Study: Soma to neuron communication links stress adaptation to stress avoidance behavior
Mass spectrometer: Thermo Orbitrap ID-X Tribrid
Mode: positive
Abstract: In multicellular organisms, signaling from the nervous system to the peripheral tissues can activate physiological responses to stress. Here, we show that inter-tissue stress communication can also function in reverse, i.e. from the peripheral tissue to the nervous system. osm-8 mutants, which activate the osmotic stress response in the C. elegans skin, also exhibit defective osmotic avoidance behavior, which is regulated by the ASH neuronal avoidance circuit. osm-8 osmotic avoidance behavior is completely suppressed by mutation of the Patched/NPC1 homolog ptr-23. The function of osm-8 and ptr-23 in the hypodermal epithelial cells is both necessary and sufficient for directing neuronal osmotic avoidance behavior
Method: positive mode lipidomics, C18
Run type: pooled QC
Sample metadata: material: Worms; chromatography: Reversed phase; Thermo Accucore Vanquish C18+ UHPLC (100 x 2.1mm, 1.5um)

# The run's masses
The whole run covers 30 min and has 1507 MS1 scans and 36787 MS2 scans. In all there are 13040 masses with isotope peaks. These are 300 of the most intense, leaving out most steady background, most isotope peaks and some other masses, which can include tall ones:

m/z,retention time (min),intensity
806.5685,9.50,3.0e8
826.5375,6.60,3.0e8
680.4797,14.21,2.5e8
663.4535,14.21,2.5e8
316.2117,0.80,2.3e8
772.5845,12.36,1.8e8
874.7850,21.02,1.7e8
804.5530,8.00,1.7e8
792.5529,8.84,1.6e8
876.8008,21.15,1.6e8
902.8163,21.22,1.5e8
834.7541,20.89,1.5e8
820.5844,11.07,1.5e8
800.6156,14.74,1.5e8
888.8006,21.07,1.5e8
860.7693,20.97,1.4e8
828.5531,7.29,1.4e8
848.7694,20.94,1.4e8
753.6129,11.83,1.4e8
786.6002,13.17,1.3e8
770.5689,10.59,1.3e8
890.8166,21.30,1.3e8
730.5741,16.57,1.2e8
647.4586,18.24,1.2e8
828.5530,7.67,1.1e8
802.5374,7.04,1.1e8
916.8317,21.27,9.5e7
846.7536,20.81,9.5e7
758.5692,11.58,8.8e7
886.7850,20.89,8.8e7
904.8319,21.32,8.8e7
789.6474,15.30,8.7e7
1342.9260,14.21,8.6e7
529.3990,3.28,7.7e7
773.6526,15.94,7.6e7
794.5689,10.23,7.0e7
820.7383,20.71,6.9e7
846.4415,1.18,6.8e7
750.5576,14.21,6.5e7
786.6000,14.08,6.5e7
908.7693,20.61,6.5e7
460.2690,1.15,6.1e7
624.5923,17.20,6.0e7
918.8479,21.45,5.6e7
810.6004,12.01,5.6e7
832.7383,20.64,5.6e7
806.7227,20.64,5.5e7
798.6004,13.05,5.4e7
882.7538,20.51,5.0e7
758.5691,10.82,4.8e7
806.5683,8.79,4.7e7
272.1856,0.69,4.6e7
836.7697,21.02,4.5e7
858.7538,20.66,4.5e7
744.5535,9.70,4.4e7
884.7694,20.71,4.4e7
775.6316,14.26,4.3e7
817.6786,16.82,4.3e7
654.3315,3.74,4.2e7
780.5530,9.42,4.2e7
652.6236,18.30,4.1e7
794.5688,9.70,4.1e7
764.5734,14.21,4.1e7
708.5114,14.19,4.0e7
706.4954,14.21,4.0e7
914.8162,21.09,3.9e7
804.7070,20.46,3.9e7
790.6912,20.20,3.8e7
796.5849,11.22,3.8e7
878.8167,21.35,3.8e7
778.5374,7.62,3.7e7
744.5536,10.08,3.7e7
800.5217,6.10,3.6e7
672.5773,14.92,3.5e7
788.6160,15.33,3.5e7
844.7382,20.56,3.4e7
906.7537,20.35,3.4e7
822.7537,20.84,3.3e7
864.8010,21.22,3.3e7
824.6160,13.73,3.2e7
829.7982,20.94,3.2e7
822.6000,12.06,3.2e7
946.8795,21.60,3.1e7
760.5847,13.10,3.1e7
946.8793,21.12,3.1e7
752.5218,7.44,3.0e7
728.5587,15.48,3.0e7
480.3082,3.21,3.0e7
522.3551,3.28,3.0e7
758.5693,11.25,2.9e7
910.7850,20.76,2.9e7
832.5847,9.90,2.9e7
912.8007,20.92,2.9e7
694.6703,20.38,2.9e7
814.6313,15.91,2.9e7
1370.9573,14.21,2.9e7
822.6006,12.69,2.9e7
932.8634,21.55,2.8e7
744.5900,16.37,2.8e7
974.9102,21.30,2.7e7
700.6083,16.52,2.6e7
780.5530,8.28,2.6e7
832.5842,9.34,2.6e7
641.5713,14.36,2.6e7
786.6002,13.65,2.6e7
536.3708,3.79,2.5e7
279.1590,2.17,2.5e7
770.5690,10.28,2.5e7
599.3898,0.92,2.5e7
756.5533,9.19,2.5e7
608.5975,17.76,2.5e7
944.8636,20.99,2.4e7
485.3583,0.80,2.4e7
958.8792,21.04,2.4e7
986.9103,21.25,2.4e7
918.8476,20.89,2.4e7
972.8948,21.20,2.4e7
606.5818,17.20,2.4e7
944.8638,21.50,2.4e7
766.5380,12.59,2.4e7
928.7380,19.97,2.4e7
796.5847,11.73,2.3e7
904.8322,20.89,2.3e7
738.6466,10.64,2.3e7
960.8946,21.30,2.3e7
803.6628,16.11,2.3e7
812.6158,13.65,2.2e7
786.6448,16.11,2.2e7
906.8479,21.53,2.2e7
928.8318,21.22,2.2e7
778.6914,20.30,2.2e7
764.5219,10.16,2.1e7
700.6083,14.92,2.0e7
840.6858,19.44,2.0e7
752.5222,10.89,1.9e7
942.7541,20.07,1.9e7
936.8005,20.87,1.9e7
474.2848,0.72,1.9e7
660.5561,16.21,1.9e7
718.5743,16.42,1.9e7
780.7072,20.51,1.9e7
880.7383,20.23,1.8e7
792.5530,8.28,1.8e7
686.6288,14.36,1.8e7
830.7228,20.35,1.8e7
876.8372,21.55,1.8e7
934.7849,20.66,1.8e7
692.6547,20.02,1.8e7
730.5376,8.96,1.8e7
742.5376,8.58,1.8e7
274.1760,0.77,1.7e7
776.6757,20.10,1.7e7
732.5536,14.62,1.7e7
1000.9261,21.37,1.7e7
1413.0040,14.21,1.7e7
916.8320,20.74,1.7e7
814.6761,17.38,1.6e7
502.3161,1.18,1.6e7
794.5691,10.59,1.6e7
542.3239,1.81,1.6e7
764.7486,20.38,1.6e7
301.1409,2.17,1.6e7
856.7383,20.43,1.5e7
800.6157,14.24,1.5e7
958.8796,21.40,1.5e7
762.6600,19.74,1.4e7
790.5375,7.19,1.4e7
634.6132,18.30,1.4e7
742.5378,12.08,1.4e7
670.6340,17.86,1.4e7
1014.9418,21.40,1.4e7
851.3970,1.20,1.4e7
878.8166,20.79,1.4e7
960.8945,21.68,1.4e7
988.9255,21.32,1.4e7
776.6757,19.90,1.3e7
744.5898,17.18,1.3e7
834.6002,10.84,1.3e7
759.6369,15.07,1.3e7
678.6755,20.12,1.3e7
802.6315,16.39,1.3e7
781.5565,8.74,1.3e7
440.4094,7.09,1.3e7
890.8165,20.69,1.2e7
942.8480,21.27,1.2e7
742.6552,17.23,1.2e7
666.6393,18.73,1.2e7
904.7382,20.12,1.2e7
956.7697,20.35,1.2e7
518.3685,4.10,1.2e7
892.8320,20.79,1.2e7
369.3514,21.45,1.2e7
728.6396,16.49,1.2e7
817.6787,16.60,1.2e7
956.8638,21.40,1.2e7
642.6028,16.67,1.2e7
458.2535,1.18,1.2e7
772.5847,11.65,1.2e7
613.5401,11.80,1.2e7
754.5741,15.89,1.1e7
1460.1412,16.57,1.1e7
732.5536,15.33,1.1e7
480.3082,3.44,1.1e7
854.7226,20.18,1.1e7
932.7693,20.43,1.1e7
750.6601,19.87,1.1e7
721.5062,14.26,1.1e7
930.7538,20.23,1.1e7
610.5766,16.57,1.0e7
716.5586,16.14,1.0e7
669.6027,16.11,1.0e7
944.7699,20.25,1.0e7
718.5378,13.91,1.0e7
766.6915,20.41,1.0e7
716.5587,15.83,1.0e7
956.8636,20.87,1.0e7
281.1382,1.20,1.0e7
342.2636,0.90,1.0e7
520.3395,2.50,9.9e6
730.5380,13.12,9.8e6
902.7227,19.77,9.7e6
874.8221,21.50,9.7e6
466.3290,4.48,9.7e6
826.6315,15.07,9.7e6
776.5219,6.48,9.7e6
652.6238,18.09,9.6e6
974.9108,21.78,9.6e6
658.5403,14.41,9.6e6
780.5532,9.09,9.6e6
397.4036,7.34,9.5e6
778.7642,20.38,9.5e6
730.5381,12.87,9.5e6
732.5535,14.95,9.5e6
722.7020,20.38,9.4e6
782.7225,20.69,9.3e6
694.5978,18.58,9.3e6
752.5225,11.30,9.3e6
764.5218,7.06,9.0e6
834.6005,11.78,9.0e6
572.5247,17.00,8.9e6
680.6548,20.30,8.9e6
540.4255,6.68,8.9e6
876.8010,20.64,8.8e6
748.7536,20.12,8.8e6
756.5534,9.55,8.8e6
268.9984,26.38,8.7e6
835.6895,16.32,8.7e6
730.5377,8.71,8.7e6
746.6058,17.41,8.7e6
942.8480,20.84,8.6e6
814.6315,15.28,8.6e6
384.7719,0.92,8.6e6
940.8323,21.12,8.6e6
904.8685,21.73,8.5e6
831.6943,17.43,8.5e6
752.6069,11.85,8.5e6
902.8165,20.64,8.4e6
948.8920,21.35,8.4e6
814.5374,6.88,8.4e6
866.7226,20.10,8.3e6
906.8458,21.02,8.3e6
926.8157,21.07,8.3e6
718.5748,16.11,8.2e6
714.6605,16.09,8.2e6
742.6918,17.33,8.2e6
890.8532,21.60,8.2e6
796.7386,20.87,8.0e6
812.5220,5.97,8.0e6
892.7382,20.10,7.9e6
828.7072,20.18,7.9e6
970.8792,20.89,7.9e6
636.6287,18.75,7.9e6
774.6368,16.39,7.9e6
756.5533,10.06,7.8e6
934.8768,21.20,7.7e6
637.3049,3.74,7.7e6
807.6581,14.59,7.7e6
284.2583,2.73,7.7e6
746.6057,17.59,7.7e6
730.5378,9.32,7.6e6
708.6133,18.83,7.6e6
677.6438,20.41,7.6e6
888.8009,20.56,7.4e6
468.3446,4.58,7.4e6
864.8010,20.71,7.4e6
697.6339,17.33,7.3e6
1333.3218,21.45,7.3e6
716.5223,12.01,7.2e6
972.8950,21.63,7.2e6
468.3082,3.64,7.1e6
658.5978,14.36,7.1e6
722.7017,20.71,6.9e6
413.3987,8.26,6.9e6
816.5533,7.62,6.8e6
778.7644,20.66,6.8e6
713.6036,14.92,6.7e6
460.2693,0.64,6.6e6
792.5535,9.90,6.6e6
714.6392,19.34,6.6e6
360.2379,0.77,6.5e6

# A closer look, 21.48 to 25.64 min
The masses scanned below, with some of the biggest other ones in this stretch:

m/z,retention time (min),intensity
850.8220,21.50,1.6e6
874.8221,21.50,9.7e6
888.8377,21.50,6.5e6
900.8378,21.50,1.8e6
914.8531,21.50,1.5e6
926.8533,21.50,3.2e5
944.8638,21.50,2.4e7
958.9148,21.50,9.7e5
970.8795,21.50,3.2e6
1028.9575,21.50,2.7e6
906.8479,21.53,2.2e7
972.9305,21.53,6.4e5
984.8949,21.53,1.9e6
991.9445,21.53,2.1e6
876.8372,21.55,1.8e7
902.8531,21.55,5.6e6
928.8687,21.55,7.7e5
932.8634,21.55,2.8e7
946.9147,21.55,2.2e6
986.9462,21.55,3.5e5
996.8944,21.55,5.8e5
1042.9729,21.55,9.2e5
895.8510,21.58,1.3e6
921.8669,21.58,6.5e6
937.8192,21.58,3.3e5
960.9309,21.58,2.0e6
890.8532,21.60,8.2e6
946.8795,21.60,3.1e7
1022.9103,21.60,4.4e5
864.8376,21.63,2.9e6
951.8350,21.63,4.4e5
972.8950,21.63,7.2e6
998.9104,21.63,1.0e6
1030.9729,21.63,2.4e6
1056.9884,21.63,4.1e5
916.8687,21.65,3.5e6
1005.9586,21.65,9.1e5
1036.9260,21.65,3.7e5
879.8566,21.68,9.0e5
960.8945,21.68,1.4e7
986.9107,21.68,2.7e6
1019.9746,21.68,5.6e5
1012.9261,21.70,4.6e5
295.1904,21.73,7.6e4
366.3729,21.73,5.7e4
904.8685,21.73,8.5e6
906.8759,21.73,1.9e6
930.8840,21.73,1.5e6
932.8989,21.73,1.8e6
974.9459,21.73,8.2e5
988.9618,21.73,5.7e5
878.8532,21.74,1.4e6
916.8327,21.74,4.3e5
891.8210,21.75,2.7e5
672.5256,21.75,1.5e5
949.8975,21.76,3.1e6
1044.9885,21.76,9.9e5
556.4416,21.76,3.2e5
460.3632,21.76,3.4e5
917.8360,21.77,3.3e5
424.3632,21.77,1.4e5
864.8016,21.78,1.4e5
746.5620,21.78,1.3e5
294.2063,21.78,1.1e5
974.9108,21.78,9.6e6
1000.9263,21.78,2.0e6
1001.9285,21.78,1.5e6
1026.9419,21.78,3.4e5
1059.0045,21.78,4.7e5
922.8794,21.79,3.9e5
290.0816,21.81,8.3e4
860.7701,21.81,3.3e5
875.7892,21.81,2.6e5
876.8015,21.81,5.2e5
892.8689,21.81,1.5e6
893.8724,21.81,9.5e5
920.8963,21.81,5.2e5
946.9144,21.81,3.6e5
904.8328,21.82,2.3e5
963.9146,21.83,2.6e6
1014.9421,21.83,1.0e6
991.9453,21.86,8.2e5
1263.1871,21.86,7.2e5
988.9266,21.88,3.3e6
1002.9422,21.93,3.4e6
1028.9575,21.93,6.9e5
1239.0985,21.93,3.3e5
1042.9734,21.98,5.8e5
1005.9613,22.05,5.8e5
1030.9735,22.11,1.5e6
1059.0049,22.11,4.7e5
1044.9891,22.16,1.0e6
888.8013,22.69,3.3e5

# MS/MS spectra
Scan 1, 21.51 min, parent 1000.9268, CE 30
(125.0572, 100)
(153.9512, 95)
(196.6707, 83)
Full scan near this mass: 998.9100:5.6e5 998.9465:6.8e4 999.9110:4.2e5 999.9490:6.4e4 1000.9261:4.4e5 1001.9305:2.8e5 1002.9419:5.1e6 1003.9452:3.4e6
Best ion formula, uncertain: C64H122NO6+. A better scan would help confirm this. Much of the strong signal is not assigned to this ion.

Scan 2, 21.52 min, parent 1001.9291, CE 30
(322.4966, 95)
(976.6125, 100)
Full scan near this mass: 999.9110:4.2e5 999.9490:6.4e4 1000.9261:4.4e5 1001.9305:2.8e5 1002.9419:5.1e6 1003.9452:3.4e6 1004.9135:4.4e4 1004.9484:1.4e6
Best ion formula, uncertain: C64H122NO6+. What was isolated is the M+1 isotope of that ion.

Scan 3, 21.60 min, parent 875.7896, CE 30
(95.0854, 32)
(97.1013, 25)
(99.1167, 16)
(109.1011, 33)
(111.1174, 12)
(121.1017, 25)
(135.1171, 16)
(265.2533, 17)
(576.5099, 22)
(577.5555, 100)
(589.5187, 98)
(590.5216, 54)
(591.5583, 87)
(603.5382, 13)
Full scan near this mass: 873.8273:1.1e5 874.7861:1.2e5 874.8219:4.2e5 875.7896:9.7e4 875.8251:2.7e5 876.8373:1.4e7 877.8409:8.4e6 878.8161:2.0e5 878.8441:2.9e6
Best ion formula, uncertain: C55H104NO6+. Likely class: Glycerolipids. What was isolated is the M+1 isotope of that ion. The spectrum may be mixed.

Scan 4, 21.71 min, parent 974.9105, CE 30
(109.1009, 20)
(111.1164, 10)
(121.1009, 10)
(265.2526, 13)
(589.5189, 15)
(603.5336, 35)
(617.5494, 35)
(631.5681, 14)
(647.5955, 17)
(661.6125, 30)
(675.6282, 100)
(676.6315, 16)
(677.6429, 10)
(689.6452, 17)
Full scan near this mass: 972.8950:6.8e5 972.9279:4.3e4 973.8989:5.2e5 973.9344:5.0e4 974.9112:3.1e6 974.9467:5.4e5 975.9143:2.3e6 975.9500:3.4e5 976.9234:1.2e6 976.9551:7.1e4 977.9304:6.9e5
Lipid: TG 59:2 (C62H116O6, [M+NH4]+).
Peaks: 109.1009: C8H13+; 111.1164: C8H15+; 121.1009: C9H13+; 265.2526: C18H33O+; 589.5189: C38H69O4+; 603.5336: C39H71O4+; 617.5494: C40H73O4+; 647.5955: C42H79O4+; 661.6125: C43H81O4+; 675.6282: C44H83O4+; 677.6429: C44H85O4+

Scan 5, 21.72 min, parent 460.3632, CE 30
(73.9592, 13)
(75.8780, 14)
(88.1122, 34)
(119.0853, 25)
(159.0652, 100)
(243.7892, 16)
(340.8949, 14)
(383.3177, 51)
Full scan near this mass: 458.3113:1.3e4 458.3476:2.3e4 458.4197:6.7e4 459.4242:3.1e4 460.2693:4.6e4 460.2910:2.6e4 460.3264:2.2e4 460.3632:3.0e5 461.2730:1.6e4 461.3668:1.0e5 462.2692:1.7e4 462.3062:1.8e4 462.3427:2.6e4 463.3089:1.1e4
Composition C25H50NO6+; not identified further. A better scan would help confirm this.
Peaks: 119.0853: C9H11+; 159.0652: C7H11O4+

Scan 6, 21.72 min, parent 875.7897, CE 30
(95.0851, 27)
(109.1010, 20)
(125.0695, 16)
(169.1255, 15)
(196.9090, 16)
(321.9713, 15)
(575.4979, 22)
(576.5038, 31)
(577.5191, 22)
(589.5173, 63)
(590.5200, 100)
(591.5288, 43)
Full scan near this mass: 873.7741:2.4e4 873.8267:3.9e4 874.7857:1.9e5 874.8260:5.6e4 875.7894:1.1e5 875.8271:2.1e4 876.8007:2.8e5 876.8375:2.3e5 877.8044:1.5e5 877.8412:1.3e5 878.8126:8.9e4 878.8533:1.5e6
Composition C55H104NO6+; not identified further. What was isolated is the M+1 isotope of that ion.

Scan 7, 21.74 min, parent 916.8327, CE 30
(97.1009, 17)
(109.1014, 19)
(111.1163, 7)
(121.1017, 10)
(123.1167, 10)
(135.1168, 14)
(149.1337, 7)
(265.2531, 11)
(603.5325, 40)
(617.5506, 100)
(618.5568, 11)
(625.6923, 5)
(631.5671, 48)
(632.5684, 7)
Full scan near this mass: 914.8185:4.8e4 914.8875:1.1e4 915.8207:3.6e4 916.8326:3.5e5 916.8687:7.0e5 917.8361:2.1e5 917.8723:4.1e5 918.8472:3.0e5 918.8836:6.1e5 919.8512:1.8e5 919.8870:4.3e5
Best ion formula, uncertain: C58H110NO6+. The spectrum may be mixed.
Peaks: 97.1009: C7H13+; 109.1014: C8H13+; 111.1163: C8H15+; 121.1017: C9H13+; 123.1167: C9H15+; 135.1168: C10H15+; 603.5325: C39H71O4+; 617.5506: C40H73O4+

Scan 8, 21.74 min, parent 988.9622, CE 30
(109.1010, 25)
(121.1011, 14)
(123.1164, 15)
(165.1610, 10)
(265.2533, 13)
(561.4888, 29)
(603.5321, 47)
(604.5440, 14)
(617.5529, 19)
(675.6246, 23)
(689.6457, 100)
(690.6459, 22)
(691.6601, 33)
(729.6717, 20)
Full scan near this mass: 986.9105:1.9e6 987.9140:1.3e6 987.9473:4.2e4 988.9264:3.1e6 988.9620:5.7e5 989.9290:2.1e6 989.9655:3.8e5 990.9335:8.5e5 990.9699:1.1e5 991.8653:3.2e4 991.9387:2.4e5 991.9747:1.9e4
Small ions: 123.1164 C9H15+, 121.1011 C9H13+, 109.1010 C8H13+. Formula: undetermined. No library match. The spectrum may be mixed.

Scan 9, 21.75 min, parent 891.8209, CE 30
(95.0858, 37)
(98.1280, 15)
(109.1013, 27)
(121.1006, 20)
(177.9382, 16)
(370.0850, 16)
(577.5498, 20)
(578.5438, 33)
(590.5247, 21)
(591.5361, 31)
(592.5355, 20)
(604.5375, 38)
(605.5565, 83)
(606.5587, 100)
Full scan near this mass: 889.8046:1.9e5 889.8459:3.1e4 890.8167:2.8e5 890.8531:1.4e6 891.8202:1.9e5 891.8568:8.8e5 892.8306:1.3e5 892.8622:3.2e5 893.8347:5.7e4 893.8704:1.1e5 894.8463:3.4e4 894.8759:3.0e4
Best ion formula, uncertain: C56H108NO6+. What was isolated is the M+1 isotope of that ion. The spectrum may be mixed.

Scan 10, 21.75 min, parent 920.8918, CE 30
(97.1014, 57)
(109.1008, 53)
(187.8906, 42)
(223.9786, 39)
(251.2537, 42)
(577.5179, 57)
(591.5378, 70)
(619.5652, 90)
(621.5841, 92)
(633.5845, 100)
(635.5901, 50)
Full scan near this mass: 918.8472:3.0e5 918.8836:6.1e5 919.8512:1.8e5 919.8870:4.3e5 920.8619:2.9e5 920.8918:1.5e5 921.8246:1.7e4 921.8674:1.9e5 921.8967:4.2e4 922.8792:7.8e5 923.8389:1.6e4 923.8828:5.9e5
Best ion formula, uncertain: C59H116NO5+. What was isolated is the M+2 isotope of that ion. The spectrum may be mixed.

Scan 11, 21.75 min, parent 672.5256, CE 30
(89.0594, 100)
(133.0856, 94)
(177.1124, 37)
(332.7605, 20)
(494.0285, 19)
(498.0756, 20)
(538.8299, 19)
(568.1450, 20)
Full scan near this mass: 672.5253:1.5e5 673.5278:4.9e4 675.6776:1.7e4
Tentatively CCCCCCCCCCCCCCOCCOCCOCCOCCOCCOCCOCCOCCOCCOCCO or a related isomer (C34H70O11, [M+NH4]+). Likely class: Organooxygen compounds.
Peaks: 89.0594: C4H9O2+; 133.0856: C6H13O3+; 177.1124: C8H17O4+

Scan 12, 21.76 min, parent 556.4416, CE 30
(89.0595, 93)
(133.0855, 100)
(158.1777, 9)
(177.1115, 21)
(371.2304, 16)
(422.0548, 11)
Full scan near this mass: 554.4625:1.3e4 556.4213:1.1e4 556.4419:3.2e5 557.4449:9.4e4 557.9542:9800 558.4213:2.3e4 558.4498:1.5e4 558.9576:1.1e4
[M+NH4]+ of C28H58O9; probably Octaethylene glycol monododecyl ether, CCCCCCCCCCCCOCCOCCOCCOCCOCCOCCOCCOCCO or a near isomer. Likely class: Organooxygen compounds.
Peaks: 89.0595: C4H9O2+; 133.0855: C6H13O3+; 177.1115: C8H17O4+

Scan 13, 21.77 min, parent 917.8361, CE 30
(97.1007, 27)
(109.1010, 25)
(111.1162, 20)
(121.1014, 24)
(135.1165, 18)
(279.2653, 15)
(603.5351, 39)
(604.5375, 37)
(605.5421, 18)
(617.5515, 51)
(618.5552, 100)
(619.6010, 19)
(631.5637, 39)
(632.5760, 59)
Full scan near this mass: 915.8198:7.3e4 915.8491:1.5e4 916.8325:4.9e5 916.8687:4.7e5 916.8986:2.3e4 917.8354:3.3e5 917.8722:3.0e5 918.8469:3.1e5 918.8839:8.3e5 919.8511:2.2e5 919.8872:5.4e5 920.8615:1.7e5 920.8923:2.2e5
Best ion formula, uncertain: C58H110NO6+.

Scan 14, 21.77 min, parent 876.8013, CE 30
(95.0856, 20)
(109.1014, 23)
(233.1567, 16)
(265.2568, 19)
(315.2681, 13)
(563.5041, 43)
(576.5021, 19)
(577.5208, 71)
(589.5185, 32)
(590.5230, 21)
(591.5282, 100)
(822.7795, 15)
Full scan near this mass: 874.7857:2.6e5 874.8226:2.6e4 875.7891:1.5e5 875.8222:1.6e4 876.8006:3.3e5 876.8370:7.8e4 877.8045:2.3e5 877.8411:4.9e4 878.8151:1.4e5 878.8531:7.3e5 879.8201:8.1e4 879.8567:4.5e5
Composition C55H106NO6+; not identified further.

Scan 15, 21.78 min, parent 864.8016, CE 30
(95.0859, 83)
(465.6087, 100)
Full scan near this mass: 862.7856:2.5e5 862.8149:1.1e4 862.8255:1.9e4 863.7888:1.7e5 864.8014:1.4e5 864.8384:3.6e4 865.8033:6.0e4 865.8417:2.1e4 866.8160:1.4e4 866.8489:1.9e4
Composition C54H106NO6+; not identified further. A better scan would help confirm this. Much of the strong signal is not assigned to this ion.

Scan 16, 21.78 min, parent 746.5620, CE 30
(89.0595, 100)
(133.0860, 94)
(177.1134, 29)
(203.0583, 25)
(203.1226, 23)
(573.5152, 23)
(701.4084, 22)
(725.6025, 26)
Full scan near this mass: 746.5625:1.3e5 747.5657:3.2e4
Best ion formula, uncertain: C37H80NO13+. A better scan would help confirm this.
Chance of each structure for C37H76O13 [M+NH4]+: CCCCCCCCCCCCCOCCOCCOCCOCCOCCOCCOCCOCCOCCOCCOCCOCCO (25%); not listed (75%)
Peaks: 89.0595: C4H9O2+; 133.0860: C6H13O3+

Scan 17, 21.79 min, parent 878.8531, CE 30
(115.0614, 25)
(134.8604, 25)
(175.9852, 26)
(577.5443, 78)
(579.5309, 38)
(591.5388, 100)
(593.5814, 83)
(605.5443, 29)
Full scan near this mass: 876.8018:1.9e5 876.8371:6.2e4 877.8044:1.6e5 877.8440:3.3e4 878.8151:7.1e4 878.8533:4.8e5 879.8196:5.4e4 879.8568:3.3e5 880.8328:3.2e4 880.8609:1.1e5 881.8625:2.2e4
Best ion formula, uncertain: C56H112NO5+.

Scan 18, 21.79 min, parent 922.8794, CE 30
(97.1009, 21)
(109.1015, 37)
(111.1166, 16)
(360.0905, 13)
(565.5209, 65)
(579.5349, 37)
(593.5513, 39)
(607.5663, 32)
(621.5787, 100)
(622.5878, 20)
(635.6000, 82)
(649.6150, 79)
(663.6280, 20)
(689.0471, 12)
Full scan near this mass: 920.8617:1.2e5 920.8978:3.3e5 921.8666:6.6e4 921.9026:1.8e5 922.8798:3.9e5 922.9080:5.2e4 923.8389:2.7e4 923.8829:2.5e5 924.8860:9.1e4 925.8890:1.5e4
Level 3: TG 55:0 | C58H112O6 | [M+NH4]+. Only the total of carbons and double bonds is known.
Peaks: 97.1009: C7H13+; 109.1015: C8H13+; 111.1166: C8H15+; 579.5349: C37H71O4+; 607.5663: C39H75O4+; 621.5787: C40H77O4+; 663.6280: C43H83O4+

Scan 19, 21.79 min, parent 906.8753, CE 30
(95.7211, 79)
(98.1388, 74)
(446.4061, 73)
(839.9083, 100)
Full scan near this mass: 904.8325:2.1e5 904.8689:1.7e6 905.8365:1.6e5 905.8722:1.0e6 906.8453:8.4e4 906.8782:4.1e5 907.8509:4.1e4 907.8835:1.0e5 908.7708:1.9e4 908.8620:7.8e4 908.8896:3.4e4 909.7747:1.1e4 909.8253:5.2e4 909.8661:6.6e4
Best ion formula, uncertain: C58H114NO5+. What was isolated is the M+2 isotope of that ion.

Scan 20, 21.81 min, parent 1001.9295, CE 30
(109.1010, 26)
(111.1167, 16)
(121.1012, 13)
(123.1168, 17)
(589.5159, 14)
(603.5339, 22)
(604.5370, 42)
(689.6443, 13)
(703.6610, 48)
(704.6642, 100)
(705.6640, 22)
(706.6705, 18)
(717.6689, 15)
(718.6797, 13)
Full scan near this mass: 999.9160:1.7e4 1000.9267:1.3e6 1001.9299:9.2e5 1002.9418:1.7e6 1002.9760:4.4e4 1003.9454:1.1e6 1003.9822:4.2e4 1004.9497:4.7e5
Composition C64H122NO6+; not identified further. What was isolated is the M+1 isotope of that ion.

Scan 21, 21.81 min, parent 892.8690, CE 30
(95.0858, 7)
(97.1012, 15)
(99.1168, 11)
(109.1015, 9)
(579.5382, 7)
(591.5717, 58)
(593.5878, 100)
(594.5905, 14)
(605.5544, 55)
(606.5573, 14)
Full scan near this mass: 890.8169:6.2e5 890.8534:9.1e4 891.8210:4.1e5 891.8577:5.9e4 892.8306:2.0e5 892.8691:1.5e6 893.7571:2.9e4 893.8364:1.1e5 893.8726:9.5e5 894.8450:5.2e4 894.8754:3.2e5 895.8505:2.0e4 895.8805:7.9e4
Composition C57H114NO5+; not identified further.

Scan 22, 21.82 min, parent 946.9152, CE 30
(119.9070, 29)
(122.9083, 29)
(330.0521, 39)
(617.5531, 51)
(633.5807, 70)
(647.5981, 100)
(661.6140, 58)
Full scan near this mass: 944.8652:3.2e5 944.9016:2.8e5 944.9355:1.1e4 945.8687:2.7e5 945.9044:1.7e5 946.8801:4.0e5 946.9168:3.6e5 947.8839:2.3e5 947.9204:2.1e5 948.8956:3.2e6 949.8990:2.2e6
Best ion formula, uncertain: C61H120NO5+. A better scan would help confirm this. The spectrum may be mixed.

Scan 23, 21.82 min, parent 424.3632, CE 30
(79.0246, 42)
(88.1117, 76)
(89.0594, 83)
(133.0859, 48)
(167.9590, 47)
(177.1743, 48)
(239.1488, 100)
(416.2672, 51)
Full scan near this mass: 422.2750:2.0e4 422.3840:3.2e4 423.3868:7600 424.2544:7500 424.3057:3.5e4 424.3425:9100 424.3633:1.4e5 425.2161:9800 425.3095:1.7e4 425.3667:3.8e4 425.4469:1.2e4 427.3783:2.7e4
Best ion formula, uncertain: C22H50NO6+.
Peaks: 239.1488: C10H23O6+

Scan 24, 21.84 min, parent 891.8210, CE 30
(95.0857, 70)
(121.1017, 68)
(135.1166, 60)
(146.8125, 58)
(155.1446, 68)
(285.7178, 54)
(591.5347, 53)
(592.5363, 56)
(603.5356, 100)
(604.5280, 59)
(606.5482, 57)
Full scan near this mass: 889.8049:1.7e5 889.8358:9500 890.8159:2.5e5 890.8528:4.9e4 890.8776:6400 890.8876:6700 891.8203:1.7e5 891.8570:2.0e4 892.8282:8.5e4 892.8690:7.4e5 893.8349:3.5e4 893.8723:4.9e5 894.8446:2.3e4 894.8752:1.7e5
Composition C56H108NO6+; not identified further. What was isolated is the M+1 isotope of that ion.

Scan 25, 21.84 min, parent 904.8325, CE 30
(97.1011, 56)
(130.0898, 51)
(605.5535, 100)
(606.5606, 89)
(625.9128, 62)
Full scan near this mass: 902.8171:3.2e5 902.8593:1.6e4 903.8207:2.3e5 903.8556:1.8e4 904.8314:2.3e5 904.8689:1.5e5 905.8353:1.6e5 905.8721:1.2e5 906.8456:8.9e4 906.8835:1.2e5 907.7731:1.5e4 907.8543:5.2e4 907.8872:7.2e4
Best ion formula, uncertain: C57H110NO6+.

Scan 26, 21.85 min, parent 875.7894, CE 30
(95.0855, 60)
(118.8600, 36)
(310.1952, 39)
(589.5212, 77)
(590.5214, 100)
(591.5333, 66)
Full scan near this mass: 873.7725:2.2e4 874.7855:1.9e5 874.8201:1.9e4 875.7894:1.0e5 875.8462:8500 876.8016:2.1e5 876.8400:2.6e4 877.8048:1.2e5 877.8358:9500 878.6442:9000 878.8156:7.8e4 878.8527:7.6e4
Composition C55H104NO6+; not identified further. What was isolated is the M+1 isotope of that ion.

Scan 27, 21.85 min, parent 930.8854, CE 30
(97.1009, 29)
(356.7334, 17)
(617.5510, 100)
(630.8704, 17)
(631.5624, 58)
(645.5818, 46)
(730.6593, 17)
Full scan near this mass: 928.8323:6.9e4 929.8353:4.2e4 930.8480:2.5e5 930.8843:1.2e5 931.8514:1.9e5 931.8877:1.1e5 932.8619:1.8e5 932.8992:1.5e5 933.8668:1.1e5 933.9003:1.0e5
Best ion formula, uncertain: C60H116NO5+. The spectrum may be mixed.
Peaks: 97.1009: C7H13+; 617.5510: C40H73O4+; 645.5818: C42H77O4+

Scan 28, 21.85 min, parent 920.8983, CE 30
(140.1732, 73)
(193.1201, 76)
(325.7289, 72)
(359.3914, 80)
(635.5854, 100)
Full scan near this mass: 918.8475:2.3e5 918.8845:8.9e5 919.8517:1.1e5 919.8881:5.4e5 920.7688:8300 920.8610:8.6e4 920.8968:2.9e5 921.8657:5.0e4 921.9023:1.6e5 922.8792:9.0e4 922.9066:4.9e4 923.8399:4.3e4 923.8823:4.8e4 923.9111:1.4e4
Best ion formula, uncertain: C59H118NO5+. A better scan would help confirm this. Much of the strong signal is not assigned to this ion.

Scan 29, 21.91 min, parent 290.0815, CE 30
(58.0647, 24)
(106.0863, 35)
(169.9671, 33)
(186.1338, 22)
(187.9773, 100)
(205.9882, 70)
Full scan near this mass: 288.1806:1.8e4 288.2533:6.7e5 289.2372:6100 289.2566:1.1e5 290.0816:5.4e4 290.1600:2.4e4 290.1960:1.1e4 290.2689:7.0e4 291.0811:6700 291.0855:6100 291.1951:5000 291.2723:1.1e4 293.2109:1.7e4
Small ions: 106.0863 C4H12NO2+, 58.0647 C3H8N+. Formula: undetermined. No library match. The spectrum may be mixed.

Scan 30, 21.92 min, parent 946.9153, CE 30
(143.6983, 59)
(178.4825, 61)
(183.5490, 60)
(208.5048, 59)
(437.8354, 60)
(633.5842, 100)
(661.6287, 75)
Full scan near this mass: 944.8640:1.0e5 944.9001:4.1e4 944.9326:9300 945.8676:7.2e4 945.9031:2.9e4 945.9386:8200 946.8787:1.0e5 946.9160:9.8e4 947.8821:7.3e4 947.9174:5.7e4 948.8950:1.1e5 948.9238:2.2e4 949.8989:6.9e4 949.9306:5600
Best ion formula, uncertain: C61H120NO5+. A better scan would help confirm this. Much of the strong signal is not assigned to this ion. The spectrum may be mixed.

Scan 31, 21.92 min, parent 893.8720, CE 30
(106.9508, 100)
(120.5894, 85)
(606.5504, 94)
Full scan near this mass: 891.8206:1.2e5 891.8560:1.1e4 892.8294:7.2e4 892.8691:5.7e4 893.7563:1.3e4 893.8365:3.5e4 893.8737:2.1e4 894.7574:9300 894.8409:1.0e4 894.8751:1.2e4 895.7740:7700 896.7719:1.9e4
Best ion formula, uncertain: C57H114NO5+. What was isolated is the M+1 isotope of that ion. The spectrum may be mixed.

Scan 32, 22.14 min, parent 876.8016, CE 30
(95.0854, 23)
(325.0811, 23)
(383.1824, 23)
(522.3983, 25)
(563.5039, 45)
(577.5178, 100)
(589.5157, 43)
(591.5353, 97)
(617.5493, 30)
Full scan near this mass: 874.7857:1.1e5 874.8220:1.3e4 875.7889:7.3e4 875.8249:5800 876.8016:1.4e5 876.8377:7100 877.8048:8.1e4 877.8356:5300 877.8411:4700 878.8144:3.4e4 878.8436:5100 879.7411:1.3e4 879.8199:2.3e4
Level 3: TG 52:2 | C55H102O6 | [M+NH4]+.
Peaks: 95.0854: C7H11+; 563.5039: C36H67O4+; 577.5178: C37H69O4+; 617.5493: C40H73O4+

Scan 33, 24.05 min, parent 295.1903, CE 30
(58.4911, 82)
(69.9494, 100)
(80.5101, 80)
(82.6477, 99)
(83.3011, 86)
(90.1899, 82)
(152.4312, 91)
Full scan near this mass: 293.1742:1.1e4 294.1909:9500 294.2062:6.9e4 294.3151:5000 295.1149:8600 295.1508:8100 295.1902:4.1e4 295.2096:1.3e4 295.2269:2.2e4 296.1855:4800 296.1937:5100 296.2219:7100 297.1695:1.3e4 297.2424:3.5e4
Best ion formula, uncertain: C17H27O4+. A better scan would help confirm this. Much of the strong signal is not assigned to this ion. The spectrum may be mixed.

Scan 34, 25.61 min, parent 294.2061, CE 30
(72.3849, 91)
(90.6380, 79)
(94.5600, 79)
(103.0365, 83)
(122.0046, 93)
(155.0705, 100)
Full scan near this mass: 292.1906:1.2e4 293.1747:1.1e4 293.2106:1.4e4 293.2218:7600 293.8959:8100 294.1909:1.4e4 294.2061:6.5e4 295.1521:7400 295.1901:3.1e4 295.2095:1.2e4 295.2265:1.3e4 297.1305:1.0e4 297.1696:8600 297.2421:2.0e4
Best ion formula, uncertain: C17H28NO3+. Much of the strong signal is not assigned to this ion.

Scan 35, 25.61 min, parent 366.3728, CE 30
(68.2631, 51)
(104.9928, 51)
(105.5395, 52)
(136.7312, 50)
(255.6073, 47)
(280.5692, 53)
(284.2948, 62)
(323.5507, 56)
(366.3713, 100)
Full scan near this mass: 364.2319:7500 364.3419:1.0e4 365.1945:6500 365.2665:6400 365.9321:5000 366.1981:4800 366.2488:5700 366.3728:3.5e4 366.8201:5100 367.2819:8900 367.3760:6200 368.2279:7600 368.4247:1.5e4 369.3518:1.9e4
Best ion formula, uncertain: C24H48NO+. A better scan would help confirm this. Much of the strong signal is not assigned to this ion.

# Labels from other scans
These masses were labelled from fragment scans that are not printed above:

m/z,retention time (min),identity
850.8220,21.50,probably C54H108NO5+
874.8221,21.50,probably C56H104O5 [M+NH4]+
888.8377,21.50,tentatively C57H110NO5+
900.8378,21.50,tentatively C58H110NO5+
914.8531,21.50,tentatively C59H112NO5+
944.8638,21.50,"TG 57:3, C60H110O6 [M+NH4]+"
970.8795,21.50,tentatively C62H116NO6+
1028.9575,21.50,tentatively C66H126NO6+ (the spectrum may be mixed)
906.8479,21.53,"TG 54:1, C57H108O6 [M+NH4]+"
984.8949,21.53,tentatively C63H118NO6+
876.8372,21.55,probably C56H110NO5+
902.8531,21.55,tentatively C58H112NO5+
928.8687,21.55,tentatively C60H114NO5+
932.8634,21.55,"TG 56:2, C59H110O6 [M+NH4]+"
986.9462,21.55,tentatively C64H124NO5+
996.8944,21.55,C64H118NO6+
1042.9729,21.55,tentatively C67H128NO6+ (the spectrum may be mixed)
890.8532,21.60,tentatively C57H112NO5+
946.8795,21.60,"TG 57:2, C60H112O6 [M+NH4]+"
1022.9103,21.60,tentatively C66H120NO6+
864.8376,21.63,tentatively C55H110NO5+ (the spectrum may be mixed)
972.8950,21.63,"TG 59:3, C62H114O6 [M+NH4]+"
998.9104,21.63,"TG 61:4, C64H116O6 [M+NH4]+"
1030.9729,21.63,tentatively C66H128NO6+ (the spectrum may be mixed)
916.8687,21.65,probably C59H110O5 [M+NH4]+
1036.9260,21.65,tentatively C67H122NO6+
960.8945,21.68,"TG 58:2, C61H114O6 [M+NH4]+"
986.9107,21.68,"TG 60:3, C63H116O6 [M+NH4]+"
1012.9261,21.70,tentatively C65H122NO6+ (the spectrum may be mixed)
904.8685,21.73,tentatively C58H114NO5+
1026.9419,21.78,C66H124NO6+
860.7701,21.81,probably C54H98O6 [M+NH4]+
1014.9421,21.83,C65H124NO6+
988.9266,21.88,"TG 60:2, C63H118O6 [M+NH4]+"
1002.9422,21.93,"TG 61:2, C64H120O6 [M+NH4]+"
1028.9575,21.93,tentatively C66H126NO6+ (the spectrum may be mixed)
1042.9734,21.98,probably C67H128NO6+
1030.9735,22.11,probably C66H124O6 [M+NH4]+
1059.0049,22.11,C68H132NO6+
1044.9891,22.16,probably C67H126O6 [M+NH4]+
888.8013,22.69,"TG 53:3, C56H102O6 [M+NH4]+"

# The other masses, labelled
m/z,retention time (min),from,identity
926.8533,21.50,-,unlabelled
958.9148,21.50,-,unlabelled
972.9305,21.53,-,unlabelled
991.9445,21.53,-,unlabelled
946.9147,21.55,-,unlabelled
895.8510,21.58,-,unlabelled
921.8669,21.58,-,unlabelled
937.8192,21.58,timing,probably [M+Na]+ of the molecule that gives 932.8634 (TG 56:2)
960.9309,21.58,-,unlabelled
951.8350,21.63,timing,probably [M+Na]+ of the molecule that gives 946.8795 (TG 57:2)
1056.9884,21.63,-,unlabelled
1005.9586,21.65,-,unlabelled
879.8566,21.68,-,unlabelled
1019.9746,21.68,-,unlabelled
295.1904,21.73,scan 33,tentatively C17H27O4+ (the spectrum may be mixed)
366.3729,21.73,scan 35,tentatively C24H48NO+ (the spectrum may be mixed)
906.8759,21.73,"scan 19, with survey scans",probably an isotope peak of 904.8685
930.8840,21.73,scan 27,tentatively C60H116NO5+ (the spectrum may be mixed)
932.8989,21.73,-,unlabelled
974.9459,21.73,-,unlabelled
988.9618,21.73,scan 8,unlabelled
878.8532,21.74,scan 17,tentatively C56H112NO5+
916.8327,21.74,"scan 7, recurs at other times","tentatively C58H110NO6+ (the spectrum may be mixed) (perhaps background, or a peak's tail)"
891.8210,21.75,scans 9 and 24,perhaps an isotope peak of C56H108NO6+
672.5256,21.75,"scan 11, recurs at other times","tentatively CCCCCCCCCCCCCCOCCOCCOCCOCCOCCOCCOCCOCCOCCOCCO or an isomer, C34H70O11 [M+NH4]+, usually a lab contaminant (perhaps background, or a peak's tail)"
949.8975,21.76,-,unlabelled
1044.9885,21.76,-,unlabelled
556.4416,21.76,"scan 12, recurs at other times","likely Octaethylene glycol monododecyl ether or an isomer, C28H58O9 [M+NH4]+, usually a lab contaminant (perhaps background, or a peak's tail)"
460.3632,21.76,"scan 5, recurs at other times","probably C25H50NO6+ (perhaps background, or a peak's tail)"
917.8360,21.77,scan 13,perhaps an isotope peak of C58H110NO6+
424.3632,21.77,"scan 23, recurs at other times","tentatively C22H50NO6+ (perhaps background, or a peak's tail)"
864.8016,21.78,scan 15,probably C54H106NO6+ (the spectrum may be mixed)
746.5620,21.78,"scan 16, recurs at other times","tentatively C37H80NO13+ (perhaps background, or a peak's tail)"
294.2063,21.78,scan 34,tentatively C17H28NO3+ (the spectrum may be mixed)
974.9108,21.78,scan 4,"TG 59:2, C62H116O6 [M+NH4]+"
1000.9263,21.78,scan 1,tentatively C64H122NO6+ (the spectrum may be mixed)
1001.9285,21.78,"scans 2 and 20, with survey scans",probably an isotope peak of 1000.9263
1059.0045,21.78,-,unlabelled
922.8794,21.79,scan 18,"TG 55:0, C58H112O6 [M+NH4]+"
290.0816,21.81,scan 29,unlabelled
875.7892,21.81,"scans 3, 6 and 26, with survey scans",probably an isotope peak of 874.7857
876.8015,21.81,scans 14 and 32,"TG 52:2, C55H102O6 [M+NH4]+"
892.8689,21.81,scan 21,probably C57H114NO5+
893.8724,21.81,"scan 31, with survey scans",probably an isotope peak of 892.8689
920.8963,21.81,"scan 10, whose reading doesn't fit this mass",unlabelled
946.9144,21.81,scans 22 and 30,tentatively C61H120NO5+ (the spectrum may be mixed)
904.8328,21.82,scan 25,tentatively C57H110NO6+
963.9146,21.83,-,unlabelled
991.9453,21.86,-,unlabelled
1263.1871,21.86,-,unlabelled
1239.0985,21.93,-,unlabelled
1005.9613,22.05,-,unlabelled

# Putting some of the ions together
- At 21.55 min, 2 masses probably come from one molecule, TG 56:2 (C59H110O6): 932.8634 [M+NH4]+ and 937.8192 [M+Na]+.
- At 21.60 min, 2 masses probably come from one molecule, TG 57:2 (C60H112O6): 946.8795 [M+NH4]+ and 951.8350 [M+Na]+.